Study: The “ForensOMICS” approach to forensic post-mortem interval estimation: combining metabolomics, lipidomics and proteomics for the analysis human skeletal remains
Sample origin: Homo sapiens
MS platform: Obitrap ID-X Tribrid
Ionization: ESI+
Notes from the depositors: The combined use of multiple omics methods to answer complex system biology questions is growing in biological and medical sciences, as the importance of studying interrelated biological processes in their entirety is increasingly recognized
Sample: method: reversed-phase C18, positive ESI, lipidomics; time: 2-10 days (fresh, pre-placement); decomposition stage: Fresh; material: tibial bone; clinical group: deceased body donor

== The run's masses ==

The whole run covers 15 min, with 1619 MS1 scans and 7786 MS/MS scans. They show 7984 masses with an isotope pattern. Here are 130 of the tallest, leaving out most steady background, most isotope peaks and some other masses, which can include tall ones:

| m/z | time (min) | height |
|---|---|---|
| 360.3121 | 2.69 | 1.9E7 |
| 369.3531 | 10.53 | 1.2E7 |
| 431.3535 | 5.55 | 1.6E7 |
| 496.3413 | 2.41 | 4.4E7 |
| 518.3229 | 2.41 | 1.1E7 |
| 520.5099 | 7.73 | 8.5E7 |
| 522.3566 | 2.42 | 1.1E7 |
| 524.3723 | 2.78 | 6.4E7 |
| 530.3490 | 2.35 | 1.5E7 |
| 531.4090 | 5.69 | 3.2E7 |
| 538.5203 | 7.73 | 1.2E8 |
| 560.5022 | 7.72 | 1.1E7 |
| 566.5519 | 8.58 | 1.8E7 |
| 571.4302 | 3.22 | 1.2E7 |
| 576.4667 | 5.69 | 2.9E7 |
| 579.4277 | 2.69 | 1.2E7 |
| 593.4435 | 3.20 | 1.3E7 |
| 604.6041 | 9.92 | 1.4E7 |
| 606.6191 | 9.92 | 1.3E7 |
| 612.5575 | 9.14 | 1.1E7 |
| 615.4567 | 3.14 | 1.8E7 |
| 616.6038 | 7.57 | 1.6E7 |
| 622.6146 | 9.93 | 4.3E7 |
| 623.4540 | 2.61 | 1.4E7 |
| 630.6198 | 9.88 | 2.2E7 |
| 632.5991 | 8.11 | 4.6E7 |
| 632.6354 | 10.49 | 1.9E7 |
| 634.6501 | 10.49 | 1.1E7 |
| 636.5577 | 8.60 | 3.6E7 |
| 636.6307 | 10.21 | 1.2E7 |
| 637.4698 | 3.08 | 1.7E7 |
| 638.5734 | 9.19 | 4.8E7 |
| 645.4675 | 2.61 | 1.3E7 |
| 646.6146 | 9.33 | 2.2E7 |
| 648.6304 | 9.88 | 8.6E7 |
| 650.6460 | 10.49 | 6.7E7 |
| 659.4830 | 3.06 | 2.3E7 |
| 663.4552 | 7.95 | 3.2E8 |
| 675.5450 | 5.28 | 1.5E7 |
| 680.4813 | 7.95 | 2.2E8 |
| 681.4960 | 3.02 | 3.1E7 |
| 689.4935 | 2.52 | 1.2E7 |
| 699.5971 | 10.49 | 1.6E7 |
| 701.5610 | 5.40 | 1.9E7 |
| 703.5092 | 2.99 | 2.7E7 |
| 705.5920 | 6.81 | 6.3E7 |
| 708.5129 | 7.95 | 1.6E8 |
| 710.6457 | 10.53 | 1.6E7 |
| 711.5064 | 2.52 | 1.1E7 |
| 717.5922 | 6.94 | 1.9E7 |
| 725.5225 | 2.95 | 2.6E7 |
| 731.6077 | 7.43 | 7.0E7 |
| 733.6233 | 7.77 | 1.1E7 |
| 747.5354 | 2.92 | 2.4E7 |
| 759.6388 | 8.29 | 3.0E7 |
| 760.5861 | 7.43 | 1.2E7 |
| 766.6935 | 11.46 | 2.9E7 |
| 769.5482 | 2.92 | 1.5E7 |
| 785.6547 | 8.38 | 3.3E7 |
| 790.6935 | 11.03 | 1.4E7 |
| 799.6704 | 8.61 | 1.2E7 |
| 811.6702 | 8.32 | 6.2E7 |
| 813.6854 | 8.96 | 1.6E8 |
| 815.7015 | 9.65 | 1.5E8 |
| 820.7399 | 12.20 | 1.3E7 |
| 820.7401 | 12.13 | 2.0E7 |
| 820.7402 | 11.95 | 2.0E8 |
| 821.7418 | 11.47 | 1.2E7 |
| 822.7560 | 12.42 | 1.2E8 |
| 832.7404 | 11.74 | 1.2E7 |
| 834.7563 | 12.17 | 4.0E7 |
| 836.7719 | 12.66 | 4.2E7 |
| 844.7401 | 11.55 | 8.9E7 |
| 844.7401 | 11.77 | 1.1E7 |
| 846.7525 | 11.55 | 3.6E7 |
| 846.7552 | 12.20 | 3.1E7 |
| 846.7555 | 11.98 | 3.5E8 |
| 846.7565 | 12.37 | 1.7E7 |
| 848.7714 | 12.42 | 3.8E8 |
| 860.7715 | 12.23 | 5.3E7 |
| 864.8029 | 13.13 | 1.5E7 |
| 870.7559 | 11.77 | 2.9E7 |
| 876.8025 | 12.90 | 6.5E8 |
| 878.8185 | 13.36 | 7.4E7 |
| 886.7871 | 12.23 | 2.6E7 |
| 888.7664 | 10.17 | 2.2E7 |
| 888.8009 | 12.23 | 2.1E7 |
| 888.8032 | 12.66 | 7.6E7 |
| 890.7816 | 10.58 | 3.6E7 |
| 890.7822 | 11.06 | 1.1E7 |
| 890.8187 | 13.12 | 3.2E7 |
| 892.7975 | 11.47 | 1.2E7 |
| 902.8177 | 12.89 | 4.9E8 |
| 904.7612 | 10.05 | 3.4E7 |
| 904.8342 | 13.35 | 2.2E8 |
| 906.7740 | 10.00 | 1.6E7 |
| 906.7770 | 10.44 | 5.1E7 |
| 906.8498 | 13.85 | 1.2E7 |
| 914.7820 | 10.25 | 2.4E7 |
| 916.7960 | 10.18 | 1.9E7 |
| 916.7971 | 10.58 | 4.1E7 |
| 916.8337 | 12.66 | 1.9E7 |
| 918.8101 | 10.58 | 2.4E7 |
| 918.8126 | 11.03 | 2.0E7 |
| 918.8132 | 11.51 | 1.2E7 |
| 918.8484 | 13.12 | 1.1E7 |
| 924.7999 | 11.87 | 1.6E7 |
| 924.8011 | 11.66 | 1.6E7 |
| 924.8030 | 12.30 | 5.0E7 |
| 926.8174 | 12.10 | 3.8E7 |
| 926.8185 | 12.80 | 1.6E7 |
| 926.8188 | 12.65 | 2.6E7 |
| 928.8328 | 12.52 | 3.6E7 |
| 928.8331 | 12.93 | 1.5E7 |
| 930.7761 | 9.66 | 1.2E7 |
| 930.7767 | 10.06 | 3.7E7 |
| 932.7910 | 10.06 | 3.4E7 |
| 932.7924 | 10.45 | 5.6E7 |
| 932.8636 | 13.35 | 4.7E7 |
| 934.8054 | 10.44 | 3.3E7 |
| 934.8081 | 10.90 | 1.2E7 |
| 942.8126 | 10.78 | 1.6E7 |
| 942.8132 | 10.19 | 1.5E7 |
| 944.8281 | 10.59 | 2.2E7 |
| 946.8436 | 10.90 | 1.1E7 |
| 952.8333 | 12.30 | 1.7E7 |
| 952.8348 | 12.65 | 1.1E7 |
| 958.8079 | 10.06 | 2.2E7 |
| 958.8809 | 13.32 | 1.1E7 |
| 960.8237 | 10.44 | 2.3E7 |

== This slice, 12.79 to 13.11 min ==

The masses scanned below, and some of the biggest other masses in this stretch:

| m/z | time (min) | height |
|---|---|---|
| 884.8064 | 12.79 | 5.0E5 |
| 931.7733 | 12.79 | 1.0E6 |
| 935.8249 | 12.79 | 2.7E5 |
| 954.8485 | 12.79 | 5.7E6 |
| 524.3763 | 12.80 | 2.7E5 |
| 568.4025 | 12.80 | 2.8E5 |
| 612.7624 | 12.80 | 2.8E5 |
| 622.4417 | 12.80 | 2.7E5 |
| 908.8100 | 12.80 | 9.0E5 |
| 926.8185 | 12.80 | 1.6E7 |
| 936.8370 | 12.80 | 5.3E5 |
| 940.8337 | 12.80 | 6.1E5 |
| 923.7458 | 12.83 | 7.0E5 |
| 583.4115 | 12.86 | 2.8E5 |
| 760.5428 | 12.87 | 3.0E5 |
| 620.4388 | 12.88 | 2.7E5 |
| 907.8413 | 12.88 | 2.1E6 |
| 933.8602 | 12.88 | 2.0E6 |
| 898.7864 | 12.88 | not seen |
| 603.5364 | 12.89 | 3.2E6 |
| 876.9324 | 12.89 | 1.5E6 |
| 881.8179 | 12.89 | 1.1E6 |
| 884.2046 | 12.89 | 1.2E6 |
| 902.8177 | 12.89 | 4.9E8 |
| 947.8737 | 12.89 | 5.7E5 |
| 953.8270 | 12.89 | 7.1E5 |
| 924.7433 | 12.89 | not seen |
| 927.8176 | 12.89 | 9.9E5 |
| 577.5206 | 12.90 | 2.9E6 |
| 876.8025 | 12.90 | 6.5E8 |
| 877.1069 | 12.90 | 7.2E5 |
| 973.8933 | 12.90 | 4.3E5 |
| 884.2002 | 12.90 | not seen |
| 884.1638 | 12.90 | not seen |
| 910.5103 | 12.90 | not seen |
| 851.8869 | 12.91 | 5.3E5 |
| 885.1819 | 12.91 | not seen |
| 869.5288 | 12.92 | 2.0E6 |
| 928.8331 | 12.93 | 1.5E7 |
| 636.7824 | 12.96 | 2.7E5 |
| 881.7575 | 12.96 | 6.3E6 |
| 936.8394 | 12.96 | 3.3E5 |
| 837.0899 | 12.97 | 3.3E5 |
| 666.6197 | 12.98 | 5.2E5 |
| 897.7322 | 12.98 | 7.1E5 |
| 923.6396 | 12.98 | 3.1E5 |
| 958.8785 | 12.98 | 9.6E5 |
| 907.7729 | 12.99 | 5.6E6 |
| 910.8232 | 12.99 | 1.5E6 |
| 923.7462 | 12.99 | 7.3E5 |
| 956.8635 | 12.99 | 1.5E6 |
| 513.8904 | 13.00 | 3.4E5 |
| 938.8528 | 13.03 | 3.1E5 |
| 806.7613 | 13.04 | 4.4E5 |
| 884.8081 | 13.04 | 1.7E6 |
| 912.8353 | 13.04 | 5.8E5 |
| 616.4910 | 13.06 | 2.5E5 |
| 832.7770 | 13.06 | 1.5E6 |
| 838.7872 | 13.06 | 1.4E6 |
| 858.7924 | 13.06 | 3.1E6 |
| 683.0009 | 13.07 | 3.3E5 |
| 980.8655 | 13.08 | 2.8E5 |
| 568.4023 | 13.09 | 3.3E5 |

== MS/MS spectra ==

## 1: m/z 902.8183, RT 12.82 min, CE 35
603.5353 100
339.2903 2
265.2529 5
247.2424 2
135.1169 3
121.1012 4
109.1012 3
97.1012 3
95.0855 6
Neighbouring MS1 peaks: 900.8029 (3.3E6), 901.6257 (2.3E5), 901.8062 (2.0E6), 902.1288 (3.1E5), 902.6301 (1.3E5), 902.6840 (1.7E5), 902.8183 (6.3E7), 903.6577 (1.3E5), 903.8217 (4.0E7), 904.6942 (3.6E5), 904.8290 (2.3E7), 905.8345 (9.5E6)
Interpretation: Lipid: TG 54:3 (C57H104O6, [M+NH4]+).
Peak formulas, by exact mass:
- 95.0855 C7H11+
- 121.1012 C9H13+
- 265.2529 C18H33O+
- 603.5353 C39H71O4+

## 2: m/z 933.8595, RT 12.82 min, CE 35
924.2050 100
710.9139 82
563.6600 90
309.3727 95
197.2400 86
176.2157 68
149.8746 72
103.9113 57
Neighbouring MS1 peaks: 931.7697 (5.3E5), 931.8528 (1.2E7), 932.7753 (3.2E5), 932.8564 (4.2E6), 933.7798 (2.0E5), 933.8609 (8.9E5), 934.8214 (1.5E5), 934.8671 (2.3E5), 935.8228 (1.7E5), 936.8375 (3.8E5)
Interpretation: The ion is C58H113N2O6+. This ion alone may not settle the call.

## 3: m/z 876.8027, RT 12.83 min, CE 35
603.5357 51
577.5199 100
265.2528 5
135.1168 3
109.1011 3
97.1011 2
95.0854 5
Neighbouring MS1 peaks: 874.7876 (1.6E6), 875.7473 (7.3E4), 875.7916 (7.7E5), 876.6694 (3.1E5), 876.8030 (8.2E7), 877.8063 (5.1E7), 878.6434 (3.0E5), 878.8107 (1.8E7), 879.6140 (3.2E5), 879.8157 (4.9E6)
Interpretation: Level 3: TG 52:2 | C55H102O6 | [M+NH4]+. Sum composition; the individual chains are not resolved.
Peak formulas, by exact mass:
- 95.0854 C7H11+
- 265.2528 C18H33O+
- 577.5199 C37H69O4+
- 603.5357 C39H71O4+

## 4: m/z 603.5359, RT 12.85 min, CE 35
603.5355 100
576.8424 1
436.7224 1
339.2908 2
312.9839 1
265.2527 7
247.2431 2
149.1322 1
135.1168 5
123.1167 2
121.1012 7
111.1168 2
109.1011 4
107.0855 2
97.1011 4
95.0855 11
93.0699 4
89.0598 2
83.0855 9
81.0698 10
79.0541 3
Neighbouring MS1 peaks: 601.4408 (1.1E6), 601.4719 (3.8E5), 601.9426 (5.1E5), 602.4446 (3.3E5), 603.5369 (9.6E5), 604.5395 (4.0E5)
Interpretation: Comes out with scan 1, which has this ion among its fragments, so it may be a piece formed before the scan. From this scan alone: The ion is C39H71O4+. Estimated probability 1.00. Class: Glycerolipids.
Peak formulas, by exact mass:
- 79.0541 C6H7+
- 81.0698 C6H9+
- 83.0855 C6H11+
- 93.0699 C7H9+
- 95.0855 C7H11+
- 97.1011 C7H13+
- 107.0855 C8H11+
- 109.1011 C8H13+
- 111.1168 C8H15+
- 121.1012 C9H13+
- 123.1167 C9H15+
- 135.1168 C10H15+
- 149.1322 C11H17+
- 247.2431 C18H31+
- 265.2527 C18H33O+
- 339.2908 C21H39O3+
- 603.5355 C39H71O4+ precursor

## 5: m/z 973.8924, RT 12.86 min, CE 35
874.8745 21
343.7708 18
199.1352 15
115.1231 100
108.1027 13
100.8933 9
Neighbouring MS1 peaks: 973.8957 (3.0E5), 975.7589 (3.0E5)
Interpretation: Ion formula probably C61H117N2O6+. This ion alone may not settle the call. Estimated probability 0.71.
Peak formulas, by exact mass:
- 115.1231 C6H15N2+
- 199.1352 C14H17N+•

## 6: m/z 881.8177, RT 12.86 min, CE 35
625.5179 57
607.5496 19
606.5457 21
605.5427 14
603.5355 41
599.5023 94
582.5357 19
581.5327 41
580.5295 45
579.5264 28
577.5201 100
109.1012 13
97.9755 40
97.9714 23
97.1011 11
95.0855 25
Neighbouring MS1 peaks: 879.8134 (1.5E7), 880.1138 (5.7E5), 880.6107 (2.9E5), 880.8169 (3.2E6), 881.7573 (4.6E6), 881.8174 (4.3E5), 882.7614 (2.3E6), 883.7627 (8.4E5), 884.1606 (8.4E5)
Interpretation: Small ions: 109.1012 C8H13+, 97.1011 C7H13+, 95.0855 C7H11+. The spectrum may be mixed.

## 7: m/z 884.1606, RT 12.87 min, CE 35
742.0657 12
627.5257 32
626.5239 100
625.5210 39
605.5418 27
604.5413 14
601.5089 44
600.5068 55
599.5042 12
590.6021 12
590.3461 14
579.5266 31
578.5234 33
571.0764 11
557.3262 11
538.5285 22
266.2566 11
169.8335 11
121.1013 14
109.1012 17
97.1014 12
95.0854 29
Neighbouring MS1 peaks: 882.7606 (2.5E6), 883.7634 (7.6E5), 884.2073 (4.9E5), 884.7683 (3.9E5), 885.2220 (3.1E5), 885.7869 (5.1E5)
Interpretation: Small ions: 121.1013 C9H13+, 109.1012 C8H13+, 97.1014 C7H13+, 95.0854 C7H11+.

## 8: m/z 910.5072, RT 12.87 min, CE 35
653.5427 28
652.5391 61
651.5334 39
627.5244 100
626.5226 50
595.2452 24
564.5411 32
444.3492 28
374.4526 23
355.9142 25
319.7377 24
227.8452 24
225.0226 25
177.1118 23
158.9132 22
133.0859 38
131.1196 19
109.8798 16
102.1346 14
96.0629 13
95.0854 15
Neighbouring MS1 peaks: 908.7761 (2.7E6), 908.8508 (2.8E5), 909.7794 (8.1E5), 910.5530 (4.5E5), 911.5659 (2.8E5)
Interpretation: Small ions: 95.0854 C7H11+.

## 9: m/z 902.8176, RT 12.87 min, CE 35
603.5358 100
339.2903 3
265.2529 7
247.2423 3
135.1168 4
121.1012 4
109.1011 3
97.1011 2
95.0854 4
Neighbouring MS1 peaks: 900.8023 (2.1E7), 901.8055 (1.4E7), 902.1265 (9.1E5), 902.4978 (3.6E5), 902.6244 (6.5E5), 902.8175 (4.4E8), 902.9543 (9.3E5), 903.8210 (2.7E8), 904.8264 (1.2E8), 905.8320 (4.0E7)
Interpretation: triacylglycerol; TG 54:3; C57H104O6; [M+NH4]+.
Peak formulas, by exact mass:
- 95.0854 C7H11+
- 121.1012 C9H13+
- 265.2529 C18H33O+
- 603.5358 C39H71O4+

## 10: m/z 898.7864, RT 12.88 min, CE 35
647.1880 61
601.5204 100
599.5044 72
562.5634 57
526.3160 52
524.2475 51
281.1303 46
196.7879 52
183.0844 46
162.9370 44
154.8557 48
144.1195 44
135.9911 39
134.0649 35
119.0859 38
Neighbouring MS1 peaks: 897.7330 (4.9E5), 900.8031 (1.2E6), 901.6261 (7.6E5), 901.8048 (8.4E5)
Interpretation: triacylglycerol; TG 54:5; C57H100O6; [M+NH4]+.
Peak formulas, by exact mass:
- 119.0859 C9H11+
- 599.5044 C39H67O4+
- 601.5204 C39H69O4+

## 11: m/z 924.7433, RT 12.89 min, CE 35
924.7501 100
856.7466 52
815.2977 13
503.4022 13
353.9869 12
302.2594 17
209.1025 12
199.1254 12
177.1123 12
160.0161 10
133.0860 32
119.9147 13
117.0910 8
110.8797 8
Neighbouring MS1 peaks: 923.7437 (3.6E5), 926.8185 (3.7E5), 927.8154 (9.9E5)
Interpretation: Small ions: 117.0910 C6H13O2+.

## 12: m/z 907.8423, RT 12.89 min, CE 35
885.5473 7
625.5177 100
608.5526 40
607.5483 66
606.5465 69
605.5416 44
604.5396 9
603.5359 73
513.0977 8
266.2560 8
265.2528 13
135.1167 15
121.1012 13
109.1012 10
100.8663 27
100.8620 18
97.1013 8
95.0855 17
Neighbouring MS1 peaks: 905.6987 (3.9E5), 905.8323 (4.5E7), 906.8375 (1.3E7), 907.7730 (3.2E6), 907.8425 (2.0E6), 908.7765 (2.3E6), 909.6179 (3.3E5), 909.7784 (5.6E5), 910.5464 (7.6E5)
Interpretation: Ion formula probably C56H111N2O6+. This ion alone may not settle the call. The spectrum may be mixed.

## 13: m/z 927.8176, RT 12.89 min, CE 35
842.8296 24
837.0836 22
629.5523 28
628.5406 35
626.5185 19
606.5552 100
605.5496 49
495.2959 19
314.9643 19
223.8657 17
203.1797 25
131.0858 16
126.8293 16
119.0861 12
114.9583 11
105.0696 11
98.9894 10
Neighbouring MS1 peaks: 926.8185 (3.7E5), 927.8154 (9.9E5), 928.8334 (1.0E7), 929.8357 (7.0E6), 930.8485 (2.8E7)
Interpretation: Ion formula probably C59H108NO6+. The selected precursor is its M+1 isotope peak.

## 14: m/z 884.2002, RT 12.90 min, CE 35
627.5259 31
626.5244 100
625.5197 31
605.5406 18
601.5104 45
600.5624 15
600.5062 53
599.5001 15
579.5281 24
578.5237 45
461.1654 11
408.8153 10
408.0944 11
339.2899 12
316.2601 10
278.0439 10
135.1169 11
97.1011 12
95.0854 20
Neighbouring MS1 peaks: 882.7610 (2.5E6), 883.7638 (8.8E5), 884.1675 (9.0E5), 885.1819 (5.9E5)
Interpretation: Small ions: 135.1169 C10H15+, 97.1011 C7H13+, 95.0854 C7H11+.

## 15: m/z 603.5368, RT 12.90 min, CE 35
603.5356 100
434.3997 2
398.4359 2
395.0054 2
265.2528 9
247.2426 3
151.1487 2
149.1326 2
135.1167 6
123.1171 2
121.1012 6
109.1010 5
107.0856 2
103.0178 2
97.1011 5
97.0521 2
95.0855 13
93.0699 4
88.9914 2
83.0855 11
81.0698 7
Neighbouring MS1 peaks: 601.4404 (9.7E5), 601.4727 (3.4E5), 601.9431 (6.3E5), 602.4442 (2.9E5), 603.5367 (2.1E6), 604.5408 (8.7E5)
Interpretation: Comes out with scan 1, whose fragments include this mass, so it may be a piece broken off in the ion source. Going by this scan only: The ion is C39H71O4+. Estimated probability 1.00. Class: Glycerolipids.
Peak formulas, by exact mass:
- 81.0698 C6H9+
- 83.0855 C6H11+
- 93.0699 C7H9+
- 95.0855 C7H11+
- 97.1011 C7H13+
- 107.0856 C8H11+
- 109.1010 C8H13+
- 121.1012 C9H13+
- 123.1171 C9H15+
- 135.1167 C10H15+
- 149.1326 C11H17+
- 151.1487 C11H19+
- 247.2426 C18H31+
- 265.2528 C18H33O+
- 603.5356 C39H71O4+ precursor

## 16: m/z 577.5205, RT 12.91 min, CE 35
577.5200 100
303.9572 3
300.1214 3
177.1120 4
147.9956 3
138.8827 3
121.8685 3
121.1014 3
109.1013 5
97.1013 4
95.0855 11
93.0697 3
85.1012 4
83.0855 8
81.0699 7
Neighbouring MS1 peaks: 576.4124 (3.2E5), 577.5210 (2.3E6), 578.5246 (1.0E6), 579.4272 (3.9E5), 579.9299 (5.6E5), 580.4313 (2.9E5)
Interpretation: Elutes with scan 3, which has this ion among its fragments, so it may be a piece formed before the scan. From this scan alone: Likely formula C37H70O5 ([M+H-H2O]+, ion C37H69O4+). Estimated probability 0.85. Class: Glycerolipids.
Peak formulas, by exact mass:
- 81.0699 C6H9+
- 83.0855 C6H11+
- 85.1012 C6H13+
- 93.0697 C7H9+
- 95.0855 C7H11+
- 97.1013 C7H13+
- 109.1013 C8H13+
- 121.1014 C9H13+
- 577.5200 C37H69O4+ precursor

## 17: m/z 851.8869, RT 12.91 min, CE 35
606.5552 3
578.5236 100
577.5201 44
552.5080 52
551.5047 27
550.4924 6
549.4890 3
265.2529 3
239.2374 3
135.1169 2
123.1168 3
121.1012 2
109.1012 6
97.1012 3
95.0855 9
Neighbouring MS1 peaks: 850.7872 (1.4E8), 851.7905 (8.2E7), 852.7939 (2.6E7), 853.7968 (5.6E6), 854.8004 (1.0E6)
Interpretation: Small ions: 109.1012 C8H13+, 95.0855 C7H11+. The spectrum may be mixed.

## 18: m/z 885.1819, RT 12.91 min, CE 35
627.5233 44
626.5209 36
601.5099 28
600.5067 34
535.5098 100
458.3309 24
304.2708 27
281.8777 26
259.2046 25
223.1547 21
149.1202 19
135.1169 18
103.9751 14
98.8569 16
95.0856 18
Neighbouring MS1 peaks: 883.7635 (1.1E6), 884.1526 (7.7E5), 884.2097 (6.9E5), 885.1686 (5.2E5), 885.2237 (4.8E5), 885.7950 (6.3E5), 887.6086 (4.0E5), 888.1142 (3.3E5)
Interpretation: Small ions: 135.1169 C10H15+, 95.0856 C7H11+.

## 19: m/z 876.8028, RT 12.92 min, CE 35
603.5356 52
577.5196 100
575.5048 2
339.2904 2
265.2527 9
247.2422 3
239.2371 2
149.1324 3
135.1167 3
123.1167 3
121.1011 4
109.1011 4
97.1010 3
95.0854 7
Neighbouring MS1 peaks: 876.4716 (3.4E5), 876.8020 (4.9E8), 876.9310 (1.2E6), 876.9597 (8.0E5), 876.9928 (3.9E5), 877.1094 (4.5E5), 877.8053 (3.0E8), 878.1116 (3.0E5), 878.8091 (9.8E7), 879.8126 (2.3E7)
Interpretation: Level 3: TG 52:2 | C55H102O6 | [M+NH4]+. Sum composition; the individual chains are not resolved.
Peak formulas, by exact mass:
- 95.0854 C7H11+
- 109.1011 C8H13+
- 265.2527 C18H33O+
- 577.5196 C37H69O4+
- 603.5356 C39H71O4+

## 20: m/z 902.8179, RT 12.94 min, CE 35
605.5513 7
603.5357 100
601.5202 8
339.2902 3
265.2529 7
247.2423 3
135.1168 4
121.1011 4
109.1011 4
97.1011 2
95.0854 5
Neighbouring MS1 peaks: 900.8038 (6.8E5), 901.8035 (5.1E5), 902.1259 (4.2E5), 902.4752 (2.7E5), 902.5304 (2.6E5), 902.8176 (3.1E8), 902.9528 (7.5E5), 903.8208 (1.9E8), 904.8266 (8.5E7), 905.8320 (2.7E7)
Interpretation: triacylglycerol; TG 54:3; C57H104O6; [M+NH4]+.
Peak formulas, by exact mass:
- 95.0854 C7H11+
- 265.2529 C18H33O+
- 601.5202 C39H69O4+
- 603.5357 C39H71O4+
- 605.5513 C39H73O4+

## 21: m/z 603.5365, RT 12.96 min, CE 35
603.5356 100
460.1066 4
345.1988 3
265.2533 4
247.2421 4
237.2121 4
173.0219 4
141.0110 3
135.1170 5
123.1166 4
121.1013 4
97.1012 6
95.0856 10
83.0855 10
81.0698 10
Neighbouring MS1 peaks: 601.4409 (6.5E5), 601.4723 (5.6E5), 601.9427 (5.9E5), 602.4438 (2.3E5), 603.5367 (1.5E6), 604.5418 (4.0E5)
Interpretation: Appears at about the same time as scan 1, which has this ion among its fragments, so it may be a piece formed before the scan. Going by this scan only: Likely formula C39H72O5 ([M+H-H2O]+, ion C39H71O4+). Estimated probability 0.93. Class: Glycerolipids.
Peak formulas, by exact mass:
- 81.0698 C6H9+
- 83.0855 C6H11+
- 95.0856 C7H11+
- 97.1012 C7H13+
- 121.1013 C9H13+
- 123.1166 C9H15+
- 135.1170 C10H15+
- 247.2421 C18H31+
- 265.2533 C18H33O+
- 603.5356 C39H71O4+ precursor

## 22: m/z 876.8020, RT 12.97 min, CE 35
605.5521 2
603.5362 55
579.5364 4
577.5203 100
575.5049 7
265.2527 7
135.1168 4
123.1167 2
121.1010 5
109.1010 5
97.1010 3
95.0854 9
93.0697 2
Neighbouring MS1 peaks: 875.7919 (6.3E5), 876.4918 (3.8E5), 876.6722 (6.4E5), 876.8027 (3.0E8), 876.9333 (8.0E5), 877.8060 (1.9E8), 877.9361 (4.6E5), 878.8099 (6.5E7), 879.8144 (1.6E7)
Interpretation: [M+NH4]+ of TG 52:2, C55H102O6 (rule-based lipid annotation). Only the total of carbons and double bonds is known.
Peak formulas, by exact mass:
- 95.0854 C7H11+
- 109.1010 C8H13+
- 121.1010 C9H13+
- 265.2527 C18H33O+
- 575.5049 C37H67O4+
- 577.5203 C37H69O4+
- 603.5362 C39H71O4+

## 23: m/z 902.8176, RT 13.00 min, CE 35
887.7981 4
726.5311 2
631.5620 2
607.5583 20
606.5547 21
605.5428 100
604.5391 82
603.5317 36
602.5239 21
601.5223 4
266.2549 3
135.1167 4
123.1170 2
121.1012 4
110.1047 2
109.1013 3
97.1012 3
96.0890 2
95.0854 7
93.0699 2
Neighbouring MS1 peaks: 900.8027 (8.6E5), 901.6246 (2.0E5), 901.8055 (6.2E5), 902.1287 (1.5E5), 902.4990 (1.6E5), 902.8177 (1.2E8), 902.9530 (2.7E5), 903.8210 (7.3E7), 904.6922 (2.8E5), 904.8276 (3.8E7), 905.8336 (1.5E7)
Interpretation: triacylglycerol; TG 54:3; C57H104O6; [M+NH4]+. Only the total of carbons and double bonds is known.
Peak formulas, by exact mass:
- 95.0854 C7H11+
- 135.1167 C10H15+

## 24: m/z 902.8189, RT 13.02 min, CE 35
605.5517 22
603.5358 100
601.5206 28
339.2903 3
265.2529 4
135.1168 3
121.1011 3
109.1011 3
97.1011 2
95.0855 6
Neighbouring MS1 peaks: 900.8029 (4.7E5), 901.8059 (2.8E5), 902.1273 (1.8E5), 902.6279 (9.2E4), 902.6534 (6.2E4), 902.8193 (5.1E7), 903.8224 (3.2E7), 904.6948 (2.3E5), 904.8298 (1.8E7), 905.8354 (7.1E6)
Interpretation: triacylglycerol; TG 54:3; C57H104O6; [M+NH4]+.
Peak formulas, by exact mass:
- 95.0855 C7H11+
- 601.5206 C39H69O4+
- 603.5358 C39H71O4+
- 605.5517 C39H73O4+

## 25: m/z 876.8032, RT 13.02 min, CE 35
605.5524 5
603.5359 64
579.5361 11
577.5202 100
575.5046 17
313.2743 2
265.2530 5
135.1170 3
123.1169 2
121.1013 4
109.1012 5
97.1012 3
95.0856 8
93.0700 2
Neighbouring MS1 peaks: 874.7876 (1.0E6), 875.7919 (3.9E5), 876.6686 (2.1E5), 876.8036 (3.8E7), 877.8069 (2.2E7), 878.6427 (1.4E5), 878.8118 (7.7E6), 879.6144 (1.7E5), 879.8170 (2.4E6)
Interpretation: [M+NH4]+ of TG 52:2, C55H102O6 (rule-based lipid annotation). Only the total of carbons and double bonds is known.
Peak formulas, by exact mass:
- 95.0856 C7H11+
- 109.1012 C8H13+
- 121.1013 C9H13+
- 265.2530 C18H33O+
- 575.5046 C37H67O4+
- 577.5202 C37H69O4+
- 579.5361 C37H71O4+
- 603.5359 C39H71O4+
- 605.5524 C39H73O4+

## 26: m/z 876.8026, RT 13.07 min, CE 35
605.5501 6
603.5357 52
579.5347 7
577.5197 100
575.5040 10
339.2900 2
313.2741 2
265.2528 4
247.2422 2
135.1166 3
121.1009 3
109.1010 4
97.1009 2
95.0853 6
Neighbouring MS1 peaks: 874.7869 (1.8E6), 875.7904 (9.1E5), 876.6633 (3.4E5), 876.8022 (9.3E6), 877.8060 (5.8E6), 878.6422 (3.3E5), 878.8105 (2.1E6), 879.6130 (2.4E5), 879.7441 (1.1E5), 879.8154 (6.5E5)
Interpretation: [M+NH4]+ of TG 52:2, C55H102O6 (rule-based lipid annotation).
Peak formulas, by exact mass:
- 95.0853 C7H11+
- 265.2528 C18H33O+
- 575.5040 C37H67O4+
- 577.5197 C37H69O4+
- 579.5347 C37H71O4+
- 603.5357 C39H71O4+
- 605.5501 C39H73O4+

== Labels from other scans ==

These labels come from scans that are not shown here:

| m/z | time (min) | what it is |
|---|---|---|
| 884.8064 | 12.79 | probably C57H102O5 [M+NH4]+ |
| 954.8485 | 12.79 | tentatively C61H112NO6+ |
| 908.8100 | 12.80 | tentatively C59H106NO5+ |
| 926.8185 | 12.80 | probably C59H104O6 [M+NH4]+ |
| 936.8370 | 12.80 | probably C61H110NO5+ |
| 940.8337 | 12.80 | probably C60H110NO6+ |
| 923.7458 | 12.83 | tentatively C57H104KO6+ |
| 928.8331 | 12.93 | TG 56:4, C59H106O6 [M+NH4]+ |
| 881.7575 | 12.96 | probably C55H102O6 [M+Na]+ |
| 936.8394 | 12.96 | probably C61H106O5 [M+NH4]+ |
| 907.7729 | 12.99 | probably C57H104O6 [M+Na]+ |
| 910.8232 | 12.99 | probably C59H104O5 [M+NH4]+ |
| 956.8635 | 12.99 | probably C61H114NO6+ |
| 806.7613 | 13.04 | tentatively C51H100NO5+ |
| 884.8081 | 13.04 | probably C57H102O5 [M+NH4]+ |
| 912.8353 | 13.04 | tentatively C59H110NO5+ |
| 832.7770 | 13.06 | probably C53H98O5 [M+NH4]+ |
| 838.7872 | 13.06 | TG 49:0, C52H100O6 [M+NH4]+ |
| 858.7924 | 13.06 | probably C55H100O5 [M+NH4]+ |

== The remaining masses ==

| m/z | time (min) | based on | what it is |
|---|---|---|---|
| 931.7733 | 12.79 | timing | probably [M+Na]+ of the molecule that gives 926.8185 (C59H104O6) |
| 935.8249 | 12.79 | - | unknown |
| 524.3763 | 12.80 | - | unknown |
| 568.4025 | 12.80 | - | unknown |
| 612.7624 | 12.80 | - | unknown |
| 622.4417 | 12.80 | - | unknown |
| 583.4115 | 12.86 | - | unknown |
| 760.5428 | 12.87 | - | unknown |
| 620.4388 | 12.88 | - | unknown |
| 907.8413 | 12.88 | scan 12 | tentatively C56H111N2O6+ (the spectrum may be mixed) |
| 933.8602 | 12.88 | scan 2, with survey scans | probably an isotope peak of 930.8484, and not the ion that its scan alone suggests |
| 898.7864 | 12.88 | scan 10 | TG 54:5, C57H100O6 [M+NH4]+ (not in the survey scan, so doubtful) |
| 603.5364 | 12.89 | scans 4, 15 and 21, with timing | C39H71O4+, probably an in-source fragment of the molecule that gives 876.8025 (TG 52:2) |
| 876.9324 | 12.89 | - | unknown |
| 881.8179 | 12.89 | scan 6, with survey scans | probably an isotope peak of 876.8025 |
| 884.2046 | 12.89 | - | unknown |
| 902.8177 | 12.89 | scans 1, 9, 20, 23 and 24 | TG 54:3, C57H104O6 [M+NH4]+ |
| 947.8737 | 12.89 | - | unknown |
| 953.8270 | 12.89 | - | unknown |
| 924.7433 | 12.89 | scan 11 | unknown |
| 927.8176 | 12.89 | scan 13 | perhaps an isotope peak of C59H108NO6+ |
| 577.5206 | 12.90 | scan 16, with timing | C37H69O4+, probably an in-source fragment of the molecule that gives 876.8025 (TG 52:2) |
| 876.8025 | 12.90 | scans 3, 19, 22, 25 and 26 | TG 52:2, C55H102O6 [M+NH4]+ |
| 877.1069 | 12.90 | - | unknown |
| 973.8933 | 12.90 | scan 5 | tentatively C61H117N2O6+ |
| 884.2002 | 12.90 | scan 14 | unknown |
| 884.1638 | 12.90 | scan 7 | unknown |
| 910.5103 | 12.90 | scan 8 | unknown |
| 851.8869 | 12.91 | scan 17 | unknown |
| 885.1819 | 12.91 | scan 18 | unknown |
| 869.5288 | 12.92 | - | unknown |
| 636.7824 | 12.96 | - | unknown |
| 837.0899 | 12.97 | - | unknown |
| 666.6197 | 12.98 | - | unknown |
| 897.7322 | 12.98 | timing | probably [M+K]+ of the molecule that gives 881.7575 (C55H102O6) |
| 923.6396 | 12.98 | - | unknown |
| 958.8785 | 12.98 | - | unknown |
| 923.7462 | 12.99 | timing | probably [M+K]+ of the molecule that gives 907.7729 (C57H104O6) |
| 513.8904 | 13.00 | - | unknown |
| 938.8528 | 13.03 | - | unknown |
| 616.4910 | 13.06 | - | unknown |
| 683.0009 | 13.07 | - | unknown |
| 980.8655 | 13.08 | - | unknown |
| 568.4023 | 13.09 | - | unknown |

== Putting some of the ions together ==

- At 12.80 min, 2 masses probably come from one molecule, C59H104O6: 926.8185 [M+NH4]+ and 931.7733 [M+Na]+.
- At 12.90 min, 3 masses probably come from one molecule, TG 52:2 (C55H102O6): 876.8025 [M+NH4]+, 577.5206 fragment and 603.5364 fragment.
- At 12.96 min, 2 masses probably come from one molecule, C55H102O6: 881.7575 [M+Na]+ and 897.7322 [M+K]+.
- At 12.99 min, 2 masses probably come from one molecule, C57H104O6: 907.7729 [M+Na]+ and 923.7462 [M+K]+.